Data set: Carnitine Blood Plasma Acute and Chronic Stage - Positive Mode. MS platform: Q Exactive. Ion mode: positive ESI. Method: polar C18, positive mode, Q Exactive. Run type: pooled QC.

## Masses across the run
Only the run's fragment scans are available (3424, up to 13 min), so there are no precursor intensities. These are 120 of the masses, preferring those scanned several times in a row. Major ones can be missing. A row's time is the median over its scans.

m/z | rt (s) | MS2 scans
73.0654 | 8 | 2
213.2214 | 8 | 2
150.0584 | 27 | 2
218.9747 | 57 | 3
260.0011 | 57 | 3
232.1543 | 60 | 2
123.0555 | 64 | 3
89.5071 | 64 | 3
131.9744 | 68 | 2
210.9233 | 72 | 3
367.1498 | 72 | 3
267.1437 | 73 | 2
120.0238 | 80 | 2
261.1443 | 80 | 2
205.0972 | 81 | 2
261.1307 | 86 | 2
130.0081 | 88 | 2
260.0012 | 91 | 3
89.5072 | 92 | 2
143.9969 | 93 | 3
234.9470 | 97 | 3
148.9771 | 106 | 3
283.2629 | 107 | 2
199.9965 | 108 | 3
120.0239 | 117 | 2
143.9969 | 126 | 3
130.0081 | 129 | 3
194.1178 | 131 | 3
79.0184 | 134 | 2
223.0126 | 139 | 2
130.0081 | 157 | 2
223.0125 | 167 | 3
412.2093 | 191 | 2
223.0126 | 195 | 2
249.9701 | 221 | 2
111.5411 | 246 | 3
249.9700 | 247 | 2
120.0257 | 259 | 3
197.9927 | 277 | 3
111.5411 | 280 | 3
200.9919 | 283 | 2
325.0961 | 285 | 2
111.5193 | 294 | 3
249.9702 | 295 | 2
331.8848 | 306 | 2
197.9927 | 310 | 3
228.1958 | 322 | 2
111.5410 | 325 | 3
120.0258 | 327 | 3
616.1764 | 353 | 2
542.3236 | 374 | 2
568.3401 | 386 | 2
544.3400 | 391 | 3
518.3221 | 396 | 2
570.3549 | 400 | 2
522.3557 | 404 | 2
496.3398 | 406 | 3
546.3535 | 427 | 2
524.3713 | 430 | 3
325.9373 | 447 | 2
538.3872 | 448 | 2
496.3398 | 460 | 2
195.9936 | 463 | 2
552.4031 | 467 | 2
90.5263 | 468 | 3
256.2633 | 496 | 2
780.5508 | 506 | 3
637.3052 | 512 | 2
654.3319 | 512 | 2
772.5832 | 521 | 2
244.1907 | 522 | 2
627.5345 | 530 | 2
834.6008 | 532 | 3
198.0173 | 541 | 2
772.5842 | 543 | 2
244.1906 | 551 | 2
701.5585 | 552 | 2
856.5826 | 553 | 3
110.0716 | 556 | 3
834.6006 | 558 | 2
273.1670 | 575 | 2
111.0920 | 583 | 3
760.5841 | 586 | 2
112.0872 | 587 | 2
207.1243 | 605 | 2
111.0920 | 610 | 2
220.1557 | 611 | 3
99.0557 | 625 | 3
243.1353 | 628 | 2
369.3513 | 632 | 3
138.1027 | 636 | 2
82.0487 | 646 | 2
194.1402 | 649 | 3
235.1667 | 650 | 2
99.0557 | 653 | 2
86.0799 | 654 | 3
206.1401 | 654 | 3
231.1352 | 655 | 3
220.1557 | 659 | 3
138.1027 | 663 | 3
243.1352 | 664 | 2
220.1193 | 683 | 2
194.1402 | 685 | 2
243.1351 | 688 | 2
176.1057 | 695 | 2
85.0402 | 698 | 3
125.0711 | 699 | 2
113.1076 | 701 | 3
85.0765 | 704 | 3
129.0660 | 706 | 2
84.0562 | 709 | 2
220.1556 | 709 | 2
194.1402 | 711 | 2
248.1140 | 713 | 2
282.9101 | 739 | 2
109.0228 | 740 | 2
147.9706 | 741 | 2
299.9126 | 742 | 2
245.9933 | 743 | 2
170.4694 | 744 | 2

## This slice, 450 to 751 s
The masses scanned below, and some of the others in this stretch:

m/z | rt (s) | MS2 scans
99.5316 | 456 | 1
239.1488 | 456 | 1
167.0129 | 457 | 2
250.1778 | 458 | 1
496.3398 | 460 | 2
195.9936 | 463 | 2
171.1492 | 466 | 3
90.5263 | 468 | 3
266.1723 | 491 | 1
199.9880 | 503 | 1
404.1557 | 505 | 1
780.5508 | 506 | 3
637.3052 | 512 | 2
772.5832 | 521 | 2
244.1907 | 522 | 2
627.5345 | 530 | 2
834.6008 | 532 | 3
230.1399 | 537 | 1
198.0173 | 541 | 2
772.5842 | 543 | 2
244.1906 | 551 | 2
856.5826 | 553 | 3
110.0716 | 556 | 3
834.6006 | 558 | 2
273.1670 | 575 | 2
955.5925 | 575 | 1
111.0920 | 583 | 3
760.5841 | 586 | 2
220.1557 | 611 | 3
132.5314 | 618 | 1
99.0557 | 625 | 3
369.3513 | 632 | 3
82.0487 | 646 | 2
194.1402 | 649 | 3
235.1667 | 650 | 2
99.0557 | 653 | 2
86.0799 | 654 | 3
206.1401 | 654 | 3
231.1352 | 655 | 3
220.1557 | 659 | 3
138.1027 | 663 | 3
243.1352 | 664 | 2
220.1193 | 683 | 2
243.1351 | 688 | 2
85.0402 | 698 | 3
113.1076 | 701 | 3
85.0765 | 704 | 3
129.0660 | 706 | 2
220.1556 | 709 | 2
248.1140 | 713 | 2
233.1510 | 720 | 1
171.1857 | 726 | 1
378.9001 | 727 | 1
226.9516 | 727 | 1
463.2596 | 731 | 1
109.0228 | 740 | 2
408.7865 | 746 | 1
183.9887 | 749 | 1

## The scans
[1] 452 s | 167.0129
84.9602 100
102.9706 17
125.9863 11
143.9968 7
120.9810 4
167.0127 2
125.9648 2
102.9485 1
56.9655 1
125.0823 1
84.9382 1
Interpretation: Reads as inorganic or metal-containing ion.

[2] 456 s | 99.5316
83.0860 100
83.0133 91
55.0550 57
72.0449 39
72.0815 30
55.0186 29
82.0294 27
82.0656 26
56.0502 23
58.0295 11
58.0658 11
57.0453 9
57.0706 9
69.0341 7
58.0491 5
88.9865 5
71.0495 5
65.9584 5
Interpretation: No confident match or formula.

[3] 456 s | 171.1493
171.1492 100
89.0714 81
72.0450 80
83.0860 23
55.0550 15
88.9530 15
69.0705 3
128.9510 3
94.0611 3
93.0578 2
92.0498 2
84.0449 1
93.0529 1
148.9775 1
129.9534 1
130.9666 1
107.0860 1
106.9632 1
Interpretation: [M+H]+ of C9H18N2O; best candidate, uncertain: 3-Cyclohexyl-1,1-dimethylurea, CN(C)C(=O)NC1CCCCC1.
Peak formulas, by exact mass: m/z 55.0550 C4H7+ | m/z 72.0450 C3H6NO+ (loss of C6H13N) | m/z 83.0860 C6H11+ (loss of C3H8N2O) | m/z 89.0714 C3H9N2O+ (loss of C6H10) | m/z 171.1492 precursor
Chance of each structure for C9H18N2O [M+H]+: 3-Cyclohexyl-1,1-dimethylurea, CN(C)C(=O)NC1CCCCC1 0.56 | other 0.44

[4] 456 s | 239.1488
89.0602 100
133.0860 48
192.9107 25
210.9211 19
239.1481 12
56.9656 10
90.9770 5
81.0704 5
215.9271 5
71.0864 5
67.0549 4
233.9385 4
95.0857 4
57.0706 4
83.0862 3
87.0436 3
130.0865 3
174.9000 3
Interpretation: [M+H]+ of C10H22O6, probably pentaethylene glycol, OCCOCCOCCOCCOCCO. Likely class: Organooxygen compounds.
Peak formulas, by exact mass: m/z 67.0549 C5H7+ | m/z 71.0864 C5H11+ | m/z 81.0704 C6H9+ | m/z 89.0602 C4H9O2+ (piece *CCOCCO) | m/z 95.0857 C7H11+ | m/z 133.0860 C6H13O3+ (piece *CCOCCOCCO) | m/z 239.1481 precursor
Chance of each structure for C10H22O6 [M+H]+: pentaethylene glycol, OCCOCCOCCOCCOCCO 0.89 | other 0.11

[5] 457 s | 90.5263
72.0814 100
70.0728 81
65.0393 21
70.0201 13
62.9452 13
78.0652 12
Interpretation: Unknown.

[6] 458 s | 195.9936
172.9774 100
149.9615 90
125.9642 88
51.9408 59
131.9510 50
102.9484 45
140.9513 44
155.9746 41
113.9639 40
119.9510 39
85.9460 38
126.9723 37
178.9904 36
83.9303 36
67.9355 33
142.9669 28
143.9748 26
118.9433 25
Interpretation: Reads as inorganic or metal-containing ion.

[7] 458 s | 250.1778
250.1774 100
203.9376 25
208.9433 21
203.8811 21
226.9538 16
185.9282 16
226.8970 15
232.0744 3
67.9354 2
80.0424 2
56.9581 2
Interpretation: Reads as inorganic or metal-containing ion.

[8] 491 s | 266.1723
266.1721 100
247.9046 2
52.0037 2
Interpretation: Ion formula C13H25NNaO3+; adduct and structure open. Another ion of the same compound would help confirm this.

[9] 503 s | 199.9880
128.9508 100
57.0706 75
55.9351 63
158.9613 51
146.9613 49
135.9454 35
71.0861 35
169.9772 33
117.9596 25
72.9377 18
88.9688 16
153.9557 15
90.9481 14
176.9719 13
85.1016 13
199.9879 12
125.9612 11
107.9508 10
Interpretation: Reads as inorganic or metal-containing ion.

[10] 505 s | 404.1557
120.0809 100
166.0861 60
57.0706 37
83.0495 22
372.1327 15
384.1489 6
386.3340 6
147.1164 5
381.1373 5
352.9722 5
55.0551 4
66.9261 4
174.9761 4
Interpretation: Small ions: 120.0809 C8H10N+, 83.0495 C5H7O+, 57.0706 C4H9+. Commonly read as 120.0809 (phenylalanine immonium), though other structures fit.

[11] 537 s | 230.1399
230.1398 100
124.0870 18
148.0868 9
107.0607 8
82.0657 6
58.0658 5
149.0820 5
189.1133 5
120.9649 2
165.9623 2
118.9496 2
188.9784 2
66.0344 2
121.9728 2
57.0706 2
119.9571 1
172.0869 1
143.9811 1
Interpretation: Ion formula probably C12H16N5+.
Peak formulas, by exact mass: m/z 57.0706 C4H9+ | m/z 58.0658 C3H8N+ | m/z 66.0344 C4H4N+ | m/z 82.0657 C5H8N+ | m/z 107.0607 C6H7N2+ | m/z 124.0870 C6H10N3+ | m/z 148.0868 C8H10N3+ (loss of C4H6N2) | m/z 149.0820 C7H9N4+ (loss of C5H7N) | m/z 189.1133 C10H13N4+ (loss of C2H3N) | m/z 230.1398 precursor

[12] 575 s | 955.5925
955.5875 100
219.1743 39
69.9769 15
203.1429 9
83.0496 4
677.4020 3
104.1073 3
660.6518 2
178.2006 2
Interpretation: Small ions: 104.1073 C5H14NO+, 83.0496 C5H7O+.

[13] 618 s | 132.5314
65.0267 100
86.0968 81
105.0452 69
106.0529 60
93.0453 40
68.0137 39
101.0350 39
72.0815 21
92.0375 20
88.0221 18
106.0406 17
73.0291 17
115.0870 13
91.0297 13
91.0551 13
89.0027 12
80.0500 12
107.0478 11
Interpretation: Not annotated.

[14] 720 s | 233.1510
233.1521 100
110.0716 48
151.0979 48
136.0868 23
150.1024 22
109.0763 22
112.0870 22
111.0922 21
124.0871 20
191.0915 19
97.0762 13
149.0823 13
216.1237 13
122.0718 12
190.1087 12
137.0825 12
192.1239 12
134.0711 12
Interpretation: Likely formula C11H16N6 ([M+H]+, ion C11H17N6+). This scan alone may not settle the call.
Peak formulas, by exact mass: m/z 97.0762 C5H9N2+ | m/z 109.0763 C6H9N2+ | m/z 110.0716 C5H8N3+ | m/z 111.0922 C6H11N2+ | m/z 112.0870 C5H10N3+ | m/z 122.0718 C6H8N3+ | m/z 124.0871 C6H10N3+ | m/z 134.0711 C7H8N3+ (loss of C4H9N3) | m/z 136.0868 C7H10N3+ (loss of C4H7N3) | m/z 137.0825 C6H9N4+ (loss of C5H8N2) | m/z 149.0823 C7H9N4+ (loss of C4H8N2) | m/z 150.1024 C8H12N3+ (loss of C3H5N3) | m/z 151.0979 C7H11N4+ (loss of C4H6N2) | m/z 190.1087 C9H12N5+ (loss of C2H5N) | m/z 233.1521 precursor

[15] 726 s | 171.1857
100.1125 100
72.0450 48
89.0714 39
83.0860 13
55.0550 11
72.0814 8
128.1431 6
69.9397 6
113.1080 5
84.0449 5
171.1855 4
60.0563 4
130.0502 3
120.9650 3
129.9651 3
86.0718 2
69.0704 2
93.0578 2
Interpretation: Likely formula C10H22N2 ([M+H]+, ion C10H23N2+).
Peak formulas, by exact mass: m/z 55.0550 C4H7+ | m/z 72.0814 C4H10N+ (loss of C6H13N) | m/z 83.0860 C6H11+ (loss of C4H12N2) | m/z 100.1125 C6H14N+ (loss of C4H9N) | m/z 113.1080 C6H13N2+ (loss of C4H10) | m/z 128.1431 C8H18N+ (loss of C2H5N) | m/z 171.1855 precursor

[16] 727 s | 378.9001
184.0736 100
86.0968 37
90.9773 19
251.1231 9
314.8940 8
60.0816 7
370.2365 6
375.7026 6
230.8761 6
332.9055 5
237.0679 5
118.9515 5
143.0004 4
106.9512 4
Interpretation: Small ions: 86.0968 C5H12N+, 60.0816 C3H10N+.

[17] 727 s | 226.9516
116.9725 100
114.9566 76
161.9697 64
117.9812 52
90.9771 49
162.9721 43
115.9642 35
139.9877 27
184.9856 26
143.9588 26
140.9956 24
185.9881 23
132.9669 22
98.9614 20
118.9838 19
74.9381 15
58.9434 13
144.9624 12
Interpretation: Reads as salt cluster ion.

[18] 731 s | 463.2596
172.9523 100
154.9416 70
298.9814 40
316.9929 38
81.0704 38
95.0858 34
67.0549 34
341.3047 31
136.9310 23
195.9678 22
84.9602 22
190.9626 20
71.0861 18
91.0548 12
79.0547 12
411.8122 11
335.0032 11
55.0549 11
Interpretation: Small ions: 95.0858 C7H11+, 91.0548 C7H7+, 81.0704 C6H9+, 79.0547 C6H7+, 71.0861 C5H11+, 67.0549 C5H7+, 55.0549 C4H7+.

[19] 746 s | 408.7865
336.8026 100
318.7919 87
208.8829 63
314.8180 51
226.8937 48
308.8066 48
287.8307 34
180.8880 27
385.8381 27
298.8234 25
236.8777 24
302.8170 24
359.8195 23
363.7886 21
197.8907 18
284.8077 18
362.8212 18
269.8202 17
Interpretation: Reads as inorganic or metal-containing ion.

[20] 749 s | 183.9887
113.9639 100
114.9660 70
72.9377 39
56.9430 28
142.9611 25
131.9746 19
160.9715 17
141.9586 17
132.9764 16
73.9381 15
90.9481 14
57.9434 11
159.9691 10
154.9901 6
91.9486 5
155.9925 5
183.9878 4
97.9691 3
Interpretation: Reads as inorganic or metal-containing ion.

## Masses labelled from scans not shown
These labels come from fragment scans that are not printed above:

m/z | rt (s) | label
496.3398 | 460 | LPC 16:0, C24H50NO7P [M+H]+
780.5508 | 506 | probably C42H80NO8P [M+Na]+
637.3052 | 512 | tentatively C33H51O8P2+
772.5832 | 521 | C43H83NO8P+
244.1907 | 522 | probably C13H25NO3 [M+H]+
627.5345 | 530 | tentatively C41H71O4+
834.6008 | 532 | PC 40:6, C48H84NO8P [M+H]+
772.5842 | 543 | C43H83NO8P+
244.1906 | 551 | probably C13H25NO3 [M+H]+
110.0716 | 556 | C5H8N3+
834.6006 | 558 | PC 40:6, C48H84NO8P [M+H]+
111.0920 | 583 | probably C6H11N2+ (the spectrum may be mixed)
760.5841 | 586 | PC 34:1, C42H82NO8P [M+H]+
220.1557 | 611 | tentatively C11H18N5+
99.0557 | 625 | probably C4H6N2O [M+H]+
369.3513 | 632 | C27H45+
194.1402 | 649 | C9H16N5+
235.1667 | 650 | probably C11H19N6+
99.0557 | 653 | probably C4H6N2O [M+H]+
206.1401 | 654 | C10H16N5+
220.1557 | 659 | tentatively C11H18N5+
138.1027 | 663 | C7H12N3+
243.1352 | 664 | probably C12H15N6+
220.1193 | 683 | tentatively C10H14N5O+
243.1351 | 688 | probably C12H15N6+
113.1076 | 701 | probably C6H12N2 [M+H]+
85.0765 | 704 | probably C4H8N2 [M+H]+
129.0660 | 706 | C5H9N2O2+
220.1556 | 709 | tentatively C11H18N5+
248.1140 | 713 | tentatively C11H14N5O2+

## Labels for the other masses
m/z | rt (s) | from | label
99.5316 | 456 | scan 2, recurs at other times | unknown (perhaps background, or a peak's tail)
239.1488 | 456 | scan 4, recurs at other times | likely pentaethylene glycol, C10H22O6 [M+H]+, usually a lab contaminant (perhaps background, or a peak's tail)
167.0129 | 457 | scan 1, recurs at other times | probably an inorganic or metal-containing ion (perhaps background, or a peak's tail)
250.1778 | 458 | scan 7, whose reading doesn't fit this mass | unknown
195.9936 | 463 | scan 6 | probably an inorganic or metal-containing ion
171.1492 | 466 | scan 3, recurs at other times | tentatively 3-Cyclohexyl-1,1-dimethylurea, C9H18N2O [M+H]+ (perhaps background, or a peak's tail)
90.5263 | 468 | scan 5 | unknown
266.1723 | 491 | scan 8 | probably C13H25NNaO3+
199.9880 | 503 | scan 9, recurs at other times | probably an inorganic or metal-containing ion (perhaps background, or a peak's tail)
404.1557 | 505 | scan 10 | unknown
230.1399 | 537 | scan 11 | tentatively C12H16N5+
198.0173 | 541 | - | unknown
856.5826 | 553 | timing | probably [M+Na]+ of the molecule that gives 834.6006 (PC 40:6)
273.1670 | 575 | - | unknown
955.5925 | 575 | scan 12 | unknown
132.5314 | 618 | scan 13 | unknown
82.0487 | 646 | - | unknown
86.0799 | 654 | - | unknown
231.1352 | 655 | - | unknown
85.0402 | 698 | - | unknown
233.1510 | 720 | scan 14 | probably C11H16N6 [M+H]+
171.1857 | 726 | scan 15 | probably C10H22N2 [M+H]+
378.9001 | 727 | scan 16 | unknown
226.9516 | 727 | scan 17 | probably a salt cluster ion
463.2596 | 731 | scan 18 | unknown
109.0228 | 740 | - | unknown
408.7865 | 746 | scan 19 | probably an inorganic or metal-containing ion
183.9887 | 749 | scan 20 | probably an inorganic or metal-containing ion

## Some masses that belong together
- At 558 s, 2 masses probably come from one molecule, PC 40:6 (C48H84NO8P): 834.6006 [M+H]+ and 856.5826 [M+Na]+.